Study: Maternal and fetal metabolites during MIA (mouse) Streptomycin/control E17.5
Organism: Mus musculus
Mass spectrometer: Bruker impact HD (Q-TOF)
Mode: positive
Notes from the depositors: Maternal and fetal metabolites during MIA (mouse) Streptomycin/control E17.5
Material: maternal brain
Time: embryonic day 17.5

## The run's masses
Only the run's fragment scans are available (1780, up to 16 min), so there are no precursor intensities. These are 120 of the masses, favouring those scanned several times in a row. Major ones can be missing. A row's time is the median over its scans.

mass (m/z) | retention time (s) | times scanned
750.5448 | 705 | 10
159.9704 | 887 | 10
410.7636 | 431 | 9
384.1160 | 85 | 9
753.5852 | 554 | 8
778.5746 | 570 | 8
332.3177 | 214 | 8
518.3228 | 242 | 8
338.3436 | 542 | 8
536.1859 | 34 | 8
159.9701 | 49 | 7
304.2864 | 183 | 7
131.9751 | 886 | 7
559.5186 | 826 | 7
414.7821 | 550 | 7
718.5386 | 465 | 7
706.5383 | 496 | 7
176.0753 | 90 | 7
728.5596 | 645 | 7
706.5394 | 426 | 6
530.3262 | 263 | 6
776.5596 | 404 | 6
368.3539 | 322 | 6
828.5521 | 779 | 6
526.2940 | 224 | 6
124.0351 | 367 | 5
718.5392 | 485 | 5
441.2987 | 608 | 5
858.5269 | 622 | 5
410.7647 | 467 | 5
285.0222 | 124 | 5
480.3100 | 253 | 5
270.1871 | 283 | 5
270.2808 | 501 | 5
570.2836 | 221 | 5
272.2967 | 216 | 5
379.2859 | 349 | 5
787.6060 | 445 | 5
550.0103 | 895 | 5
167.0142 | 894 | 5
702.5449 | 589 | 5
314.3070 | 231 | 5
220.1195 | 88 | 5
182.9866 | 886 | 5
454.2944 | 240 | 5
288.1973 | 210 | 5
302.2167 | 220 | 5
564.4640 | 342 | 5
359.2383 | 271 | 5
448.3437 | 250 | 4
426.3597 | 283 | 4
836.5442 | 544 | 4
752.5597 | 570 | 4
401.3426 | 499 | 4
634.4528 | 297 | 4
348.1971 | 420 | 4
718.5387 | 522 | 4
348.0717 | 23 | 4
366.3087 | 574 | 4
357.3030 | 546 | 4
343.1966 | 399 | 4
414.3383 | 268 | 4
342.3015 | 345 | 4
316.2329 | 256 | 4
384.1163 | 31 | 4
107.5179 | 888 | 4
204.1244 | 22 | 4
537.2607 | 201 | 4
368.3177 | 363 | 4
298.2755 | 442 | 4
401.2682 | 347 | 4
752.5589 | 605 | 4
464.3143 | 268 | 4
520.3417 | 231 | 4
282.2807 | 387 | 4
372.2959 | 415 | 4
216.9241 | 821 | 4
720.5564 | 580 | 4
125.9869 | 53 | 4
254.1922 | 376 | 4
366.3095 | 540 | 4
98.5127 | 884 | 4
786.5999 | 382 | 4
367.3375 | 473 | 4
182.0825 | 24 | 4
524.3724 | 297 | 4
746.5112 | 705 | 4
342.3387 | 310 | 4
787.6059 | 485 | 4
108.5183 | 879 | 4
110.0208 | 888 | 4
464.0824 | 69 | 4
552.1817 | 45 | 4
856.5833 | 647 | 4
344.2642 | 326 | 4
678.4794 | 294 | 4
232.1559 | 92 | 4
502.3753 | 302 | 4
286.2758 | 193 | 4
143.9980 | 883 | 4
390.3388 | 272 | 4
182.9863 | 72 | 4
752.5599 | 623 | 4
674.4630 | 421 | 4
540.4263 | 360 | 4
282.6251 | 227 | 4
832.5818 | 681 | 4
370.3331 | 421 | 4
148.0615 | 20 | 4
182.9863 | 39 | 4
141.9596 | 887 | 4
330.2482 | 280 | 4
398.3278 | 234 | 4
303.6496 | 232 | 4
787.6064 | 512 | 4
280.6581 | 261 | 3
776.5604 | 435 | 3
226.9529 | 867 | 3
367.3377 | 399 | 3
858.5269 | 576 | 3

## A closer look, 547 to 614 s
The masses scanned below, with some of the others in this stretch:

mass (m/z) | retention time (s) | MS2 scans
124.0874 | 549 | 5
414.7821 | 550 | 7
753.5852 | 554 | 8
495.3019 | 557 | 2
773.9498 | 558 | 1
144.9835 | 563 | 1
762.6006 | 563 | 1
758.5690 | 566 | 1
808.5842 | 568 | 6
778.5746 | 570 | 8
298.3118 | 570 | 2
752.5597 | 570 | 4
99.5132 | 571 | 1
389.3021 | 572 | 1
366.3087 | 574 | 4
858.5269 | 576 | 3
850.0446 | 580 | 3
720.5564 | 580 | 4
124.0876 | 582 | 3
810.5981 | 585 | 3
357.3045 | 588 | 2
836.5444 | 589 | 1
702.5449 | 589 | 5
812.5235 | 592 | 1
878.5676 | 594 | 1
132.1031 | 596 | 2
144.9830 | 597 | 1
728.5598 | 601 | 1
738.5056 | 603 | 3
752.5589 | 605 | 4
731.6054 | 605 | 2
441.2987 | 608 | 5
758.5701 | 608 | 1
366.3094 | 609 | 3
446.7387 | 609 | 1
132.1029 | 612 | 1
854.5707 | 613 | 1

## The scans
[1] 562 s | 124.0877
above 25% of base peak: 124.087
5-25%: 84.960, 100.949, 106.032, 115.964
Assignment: Best ion formula, uncertain: C6H10N3+. This scan alone may not settle the call.

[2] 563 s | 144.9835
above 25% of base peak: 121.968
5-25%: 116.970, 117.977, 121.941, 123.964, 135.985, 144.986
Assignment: Likely inorganic or metal-containing ion. Estimated probability 0.80.

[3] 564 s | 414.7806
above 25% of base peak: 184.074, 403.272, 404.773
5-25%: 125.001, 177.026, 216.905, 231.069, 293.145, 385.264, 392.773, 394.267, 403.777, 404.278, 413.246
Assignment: Not annotated.

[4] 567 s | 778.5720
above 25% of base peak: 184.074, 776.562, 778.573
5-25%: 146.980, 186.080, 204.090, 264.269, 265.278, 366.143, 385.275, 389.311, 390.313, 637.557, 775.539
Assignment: Best ion formula, uncertain: C45H81NO7P+. Estimated probability 0.85. Likely class: Glycerophospholipids. This scan alone may not settle the call.
Peak assignments:
  184.074 C5H15NO4P+
  264.269 C18H34N+
  385.275 C25H37O3+
  389.311 C28H39N+•
  390.313 C21H45NO3P+
  637.557 C43H73O3+
  778.573 C45H81NO7P+ precursor

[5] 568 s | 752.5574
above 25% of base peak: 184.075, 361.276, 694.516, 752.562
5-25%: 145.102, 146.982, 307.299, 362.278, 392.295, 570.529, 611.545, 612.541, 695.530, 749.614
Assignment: Ion formula C43H79NO7P+; adduct and structure open. Estimated probability 0.98. Likely class: Glycerophospholipids.
Peak assignments:
  145.102 C11H13+
  307.299 C21H39O+
  361.276 C23H37O3+
  694.516 C40H73NO6P+ (C3H6O lost)
  752.562 C43H79NO7P+ precursor

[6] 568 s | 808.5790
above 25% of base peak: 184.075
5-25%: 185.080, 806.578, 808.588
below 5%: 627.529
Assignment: Best ion formula, uncertain: C44H84NNaO8P+. Another ion of the same compound would help confirm this. Estimated probability 0.64.
Peak assignments:
  184.075 C12H10NO+
  808.588 C44H84NNaO8P+ precursor

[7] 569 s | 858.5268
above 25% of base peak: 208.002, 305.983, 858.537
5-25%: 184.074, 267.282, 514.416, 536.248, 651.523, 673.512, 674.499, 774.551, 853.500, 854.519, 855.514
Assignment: Probably PS 40:6, C46H78NO10P, as [M+Na]+. Estimated probability 0.74.

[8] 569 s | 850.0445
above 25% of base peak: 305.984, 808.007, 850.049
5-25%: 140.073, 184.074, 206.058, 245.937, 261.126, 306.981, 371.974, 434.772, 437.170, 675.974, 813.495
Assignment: Unassigned.

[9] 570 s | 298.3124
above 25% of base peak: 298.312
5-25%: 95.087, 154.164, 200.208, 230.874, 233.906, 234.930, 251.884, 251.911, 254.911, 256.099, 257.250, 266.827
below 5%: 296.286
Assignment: Best ion formula, uncertain: C19H40NO+. This scan alone may not settle the call.

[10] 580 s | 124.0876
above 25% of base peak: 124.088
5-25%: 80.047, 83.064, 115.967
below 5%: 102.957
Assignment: Best ion formula, uncertain: C6H10N3+. This scan alone may not settle the call.

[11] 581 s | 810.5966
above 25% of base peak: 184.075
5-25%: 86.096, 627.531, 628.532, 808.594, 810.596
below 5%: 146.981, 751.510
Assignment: Lipid PC 38:4 (C46H84NO8P, [M+H]+); chains and positions are not fixed. Estimated probability 0.92.
Peak assignments:
  86.096 C5H12N+
  184.075 C5H15NO4P+
  628.532 C40H70NO4+
  810.596 C46H85NO8P+ precursor

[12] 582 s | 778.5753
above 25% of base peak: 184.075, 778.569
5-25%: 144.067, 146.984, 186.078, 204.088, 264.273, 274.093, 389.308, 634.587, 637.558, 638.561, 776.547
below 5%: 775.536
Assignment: Best ion formula, uncertain: C45H81NO7P+. Estimated probability 0.84. Likely class: Glycerophospholipids.
Peak assignments:
  144.067 C6H10NO3+
  146.984 C4H4O4P+
  184.075 C12H10NO+
  389.308 C25H41O3+
  637.558 C43H73O3+
  778.569 C45H81NO7P+ precursor

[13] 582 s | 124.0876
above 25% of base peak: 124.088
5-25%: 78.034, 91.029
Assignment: Best ion formula, uncertain: C6H10N3+. This scan alone may not settle the call.

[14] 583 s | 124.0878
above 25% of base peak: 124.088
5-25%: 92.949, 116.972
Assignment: Ion formula C6H10N3+; adduct and structure open. This scan alone may not settle the call.

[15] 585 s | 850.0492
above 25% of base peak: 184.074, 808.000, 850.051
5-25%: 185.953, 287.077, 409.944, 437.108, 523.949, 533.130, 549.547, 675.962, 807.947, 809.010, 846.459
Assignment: Mass differences fit C3H6 to 808.000.

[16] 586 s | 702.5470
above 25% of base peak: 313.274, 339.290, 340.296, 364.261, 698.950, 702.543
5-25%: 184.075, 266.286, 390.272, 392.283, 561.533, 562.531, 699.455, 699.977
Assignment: Best ion formula, uncertain: C39H77NO7P+. Estimated probability 0.79. Likely class: Glycerophospholipids.
Peak assignments:
  266.286 C18H36N+
  313.274 C19H37O3+
  339.290 C21H39O3+
  364.261 C18H39NO4P+
  562.531 C33H73NO3P+
  702.543 C39H77NO7P+ precursor

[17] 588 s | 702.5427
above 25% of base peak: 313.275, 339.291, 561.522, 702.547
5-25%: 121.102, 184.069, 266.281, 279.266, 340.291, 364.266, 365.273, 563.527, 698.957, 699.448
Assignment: Ion formula C39H77NO7P+; adduct and structure open. Estimated probability 0.98. Likely class: Glycerophospholipids.
Peak assignments:
  121.102 C9H13+
  313.275 C19H37O3+
  339.291 C21H39O3+
  364.266 C25H34NO+
  702.547 C39H77NO7P+ precursor

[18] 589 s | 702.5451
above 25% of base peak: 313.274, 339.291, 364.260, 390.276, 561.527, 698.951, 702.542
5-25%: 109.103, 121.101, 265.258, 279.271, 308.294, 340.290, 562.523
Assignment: Probably PE O-34:2, C39H76NO7P, as [M+H]+. Estimated probability 0.89.
Peak assignments:
  121.101 C9H13+
  313.274 C19H37O3+
  339.291 C21H39O3+
  364.260 C18H39NO4P+
  390.276 C20H41NO4P+
  561.527 C37H69O3+
  562.523 C36H68NO3+
  702.542 C39H77NO7P+ precursor

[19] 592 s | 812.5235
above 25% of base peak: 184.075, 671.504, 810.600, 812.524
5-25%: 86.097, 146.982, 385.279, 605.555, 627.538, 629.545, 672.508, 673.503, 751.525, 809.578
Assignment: Ion formula C47H75NO8P+; adduct and structure open.

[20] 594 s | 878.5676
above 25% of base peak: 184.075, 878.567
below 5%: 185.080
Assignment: Level 3: PC 44:12 | C52H80NO8P | [M+H]+. Only the total of carbons and double bonds is known.

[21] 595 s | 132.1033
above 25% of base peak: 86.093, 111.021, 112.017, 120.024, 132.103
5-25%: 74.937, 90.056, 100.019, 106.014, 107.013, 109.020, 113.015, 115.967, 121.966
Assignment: Mass differences fit C3H6 to 90.056. Low-mass fragments fit 90.056 C3H8NO2+.

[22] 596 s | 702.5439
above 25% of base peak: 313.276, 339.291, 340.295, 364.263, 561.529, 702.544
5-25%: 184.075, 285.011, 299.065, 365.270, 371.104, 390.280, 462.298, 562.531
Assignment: Ion formula C39H77NO7P+; adduct and structure open. Estimated probability 0.96. Likely class: Glycerophospholipids. This scan alone may not settle the call.
Peak assignments:
  313.276 C19H37O3+
  339.291 C21H39O3+
  365.270 C22H37O4+
  390.280 C20H41NO4P+
  462.298 C23H45NO6P+
  702.544 C39H77NO7P+ precursor

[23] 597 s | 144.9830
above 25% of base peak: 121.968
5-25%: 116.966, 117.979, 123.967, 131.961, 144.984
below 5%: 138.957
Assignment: Likely inorganic or metal-containing ion. Estimated probability 0.80.

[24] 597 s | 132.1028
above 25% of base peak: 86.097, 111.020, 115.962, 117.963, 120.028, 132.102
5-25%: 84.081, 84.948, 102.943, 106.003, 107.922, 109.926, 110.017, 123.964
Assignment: Best ion formula, uncertain: C6H14NO2+. This scan alone may not settle the call. Much of the strong signal is not assigned to this ion.

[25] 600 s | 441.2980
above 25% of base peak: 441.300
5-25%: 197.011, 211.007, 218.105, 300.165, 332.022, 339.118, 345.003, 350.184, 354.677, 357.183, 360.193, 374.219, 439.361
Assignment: Ion formula C26H42NaO4+; adduct and structure open. Another ion of the same compound would help confirm this.

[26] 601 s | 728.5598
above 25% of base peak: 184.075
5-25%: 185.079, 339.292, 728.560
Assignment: Ion formula C41H79NO7P+; adduct and structure open. Estimated probability 0.98. Likely class: Glycerophospholipids.
Peak assignments:
  184.075 C5H15NO4P+
  339.292 C24H37N+•
  728.560 C41H79NO7P+ precursor

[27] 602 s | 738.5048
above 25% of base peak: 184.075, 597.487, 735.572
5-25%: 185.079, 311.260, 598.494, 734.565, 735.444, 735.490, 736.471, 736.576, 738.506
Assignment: Ion formula C41H73NO8P+; adduct and structure open. Estimated probability 0.99. Likely class: Glycerophospholipids.
Peak assignments:
  184.075 C12H10NO+
  311.260 C22H33N+•
  598.494 C39H66O4+•
  738.506 C41H73NO8P+ precursor

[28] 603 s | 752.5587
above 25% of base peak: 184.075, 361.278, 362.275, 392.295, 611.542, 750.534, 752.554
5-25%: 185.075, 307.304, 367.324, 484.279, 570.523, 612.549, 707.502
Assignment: Mass differences fit C2H7N to 707.502, C2H8NO4P to 611.542.

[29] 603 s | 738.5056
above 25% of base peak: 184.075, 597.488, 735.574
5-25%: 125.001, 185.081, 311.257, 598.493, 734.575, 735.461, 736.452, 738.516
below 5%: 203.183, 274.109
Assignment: Ion formula C41H73NO8P+; adduct and structure open.

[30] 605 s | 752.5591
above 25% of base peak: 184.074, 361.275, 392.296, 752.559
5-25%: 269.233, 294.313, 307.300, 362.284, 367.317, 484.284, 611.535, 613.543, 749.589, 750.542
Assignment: Best ion formula, uncertain: C43H79NO7P+. Estimated probability 0.83. Likely class: Glycerophospholipids.
Peak assignments:
  184.074 C5H15NO4P+
  307.300 C21H39O+
  361.275 C23H37O3+
  392.296 C27H38NO+
  484.284 C25H43NO6P+
  752.559 C43H79NO7P+ precursor

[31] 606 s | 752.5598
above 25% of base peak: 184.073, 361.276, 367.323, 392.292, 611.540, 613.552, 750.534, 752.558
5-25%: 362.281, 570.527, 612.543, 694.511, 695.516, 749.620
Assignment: Best ion formula, uncertain: C43H79NO7P+. Estimated probability 0.86. Likely class: Glycerophospholipids.
Peak assignments:
  184.073 C5H15NO4P+
  361.276 C23H37O3+
  367.323 C23H43O3+
  392.292 C20H43NO4P+
  570.527 C38H68NO2+
  611.540 C41H71O3+
  752.558 C43H79NO7P+ precursor

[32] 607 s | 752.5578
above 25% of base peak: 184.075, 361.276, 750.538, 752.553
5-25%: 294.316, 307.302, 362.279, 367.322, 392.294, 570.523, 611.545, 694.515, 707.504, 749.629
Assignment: No confident match or formula.

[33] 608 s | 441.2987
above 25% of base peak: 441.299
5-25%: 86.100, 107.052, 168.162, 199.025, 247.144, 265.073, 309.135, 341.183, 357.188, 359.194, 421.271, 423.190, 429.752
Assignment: Ion formula C26H42NaO4+; adduct and structure open. Another ion of the same compound would help confirm this. Much of the strong signal is not assigned to this ion.

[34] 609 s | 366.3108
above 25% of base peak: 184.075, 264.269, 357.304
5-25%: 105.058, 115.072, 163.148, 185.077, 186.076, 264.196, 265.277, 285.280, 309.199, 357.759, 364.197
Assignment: Low-mass fragments fit 163.148 C12H19+.

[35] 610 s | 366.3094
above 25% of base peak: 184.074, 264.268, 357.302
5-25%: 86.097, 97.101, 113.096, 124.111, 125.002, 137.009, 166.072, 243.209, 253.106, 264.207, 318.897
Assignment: Low-mass fragments fit 113.096 C7H13O+, 97.101 C7H13+, 86.097 C5H12N+.

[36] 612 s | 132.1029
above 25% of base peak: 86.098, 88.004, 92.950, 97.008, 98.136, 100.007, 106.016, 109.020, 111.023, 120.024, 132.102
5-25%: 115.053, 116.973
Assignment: Ion formula C6H14NO2+; adduct and structure open. Much of the strong signal is not assigned to this ion.

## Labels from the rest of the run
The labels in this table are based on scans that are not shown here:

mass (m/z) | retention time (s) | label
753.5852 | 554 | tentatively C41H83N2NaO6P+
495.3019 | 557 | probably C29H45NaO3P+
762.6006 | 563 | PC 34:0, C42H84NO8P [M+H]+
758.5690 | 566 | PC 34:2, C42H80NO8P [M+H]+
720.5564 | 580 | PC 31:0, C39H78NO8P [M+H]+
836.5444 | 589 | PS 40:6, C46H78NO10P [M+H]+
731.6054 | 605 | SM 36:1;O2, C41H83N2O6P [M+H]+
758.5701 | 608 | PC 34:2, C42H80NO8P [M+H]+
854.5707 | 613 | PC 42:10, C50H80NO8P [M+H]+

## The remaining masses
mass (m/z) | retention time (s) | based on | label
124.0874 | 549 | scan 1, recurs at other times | tentatively C6H10N3+ (perhaps background, or a peak's tail)
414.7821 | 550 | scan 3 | unassigned
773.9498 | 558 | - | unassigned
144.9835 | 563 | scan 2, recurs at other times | probably an inorganic or metal-containing ion (perhaps background, or a peak's tail)
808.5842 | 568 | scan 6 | tentatively C44H84NNaO8P+
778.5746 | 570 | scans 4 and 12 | tentatively C45H81NO7P+
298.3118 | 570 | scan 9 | tentatively C19H40NO+
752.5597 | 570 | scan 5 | C43H79NO7P+
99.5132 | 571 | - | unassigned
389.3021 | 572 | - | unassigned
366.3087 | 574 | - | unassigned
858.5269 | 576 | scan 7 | likely PS 40:6, C46H78NO10P [M+Na]+
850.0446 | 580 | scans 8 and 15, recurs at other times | unassigned (perhaps background, or a peak's tail)
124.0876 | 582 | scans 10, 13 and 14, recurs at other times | tentatively C6H10N3+ (perhaps background, or a peak's tail)
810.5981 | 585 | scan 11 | PC 38:4, C46H84NO8P [M+H]+
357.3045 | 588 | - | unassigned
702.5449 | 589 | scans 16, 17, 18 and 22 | likely PE O-34:2, C39H76NO7P [M+H]+
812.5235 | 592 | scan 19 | probably C47H75NO8P+
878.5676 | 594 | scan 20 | PC 44:12, C52H80NO8P [M+H]+
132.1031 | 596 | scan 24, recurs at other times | tentatively C6H14NO2+ (the spectrum may be mixed) (perhaps background, or a peak's tail)
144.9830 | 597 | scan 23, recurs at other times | probably an inorganic or metal-containing ion (perhaps background, or a peak's tail)
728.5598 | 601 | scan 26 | C41H79NO7P+
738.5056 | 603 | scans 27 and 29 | C41H73NO8P+
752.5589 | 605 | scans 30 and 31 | tentatively C43H79NO7P+
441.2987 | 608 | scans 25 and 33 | probably C26H42NaO4+
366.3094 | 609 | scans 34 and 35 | unassigned
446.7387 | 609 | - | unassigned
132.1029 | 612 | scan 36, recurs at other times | probably C6H14NO2+ (the spectrum may be mixed) (perhaps background, or a peak's tail)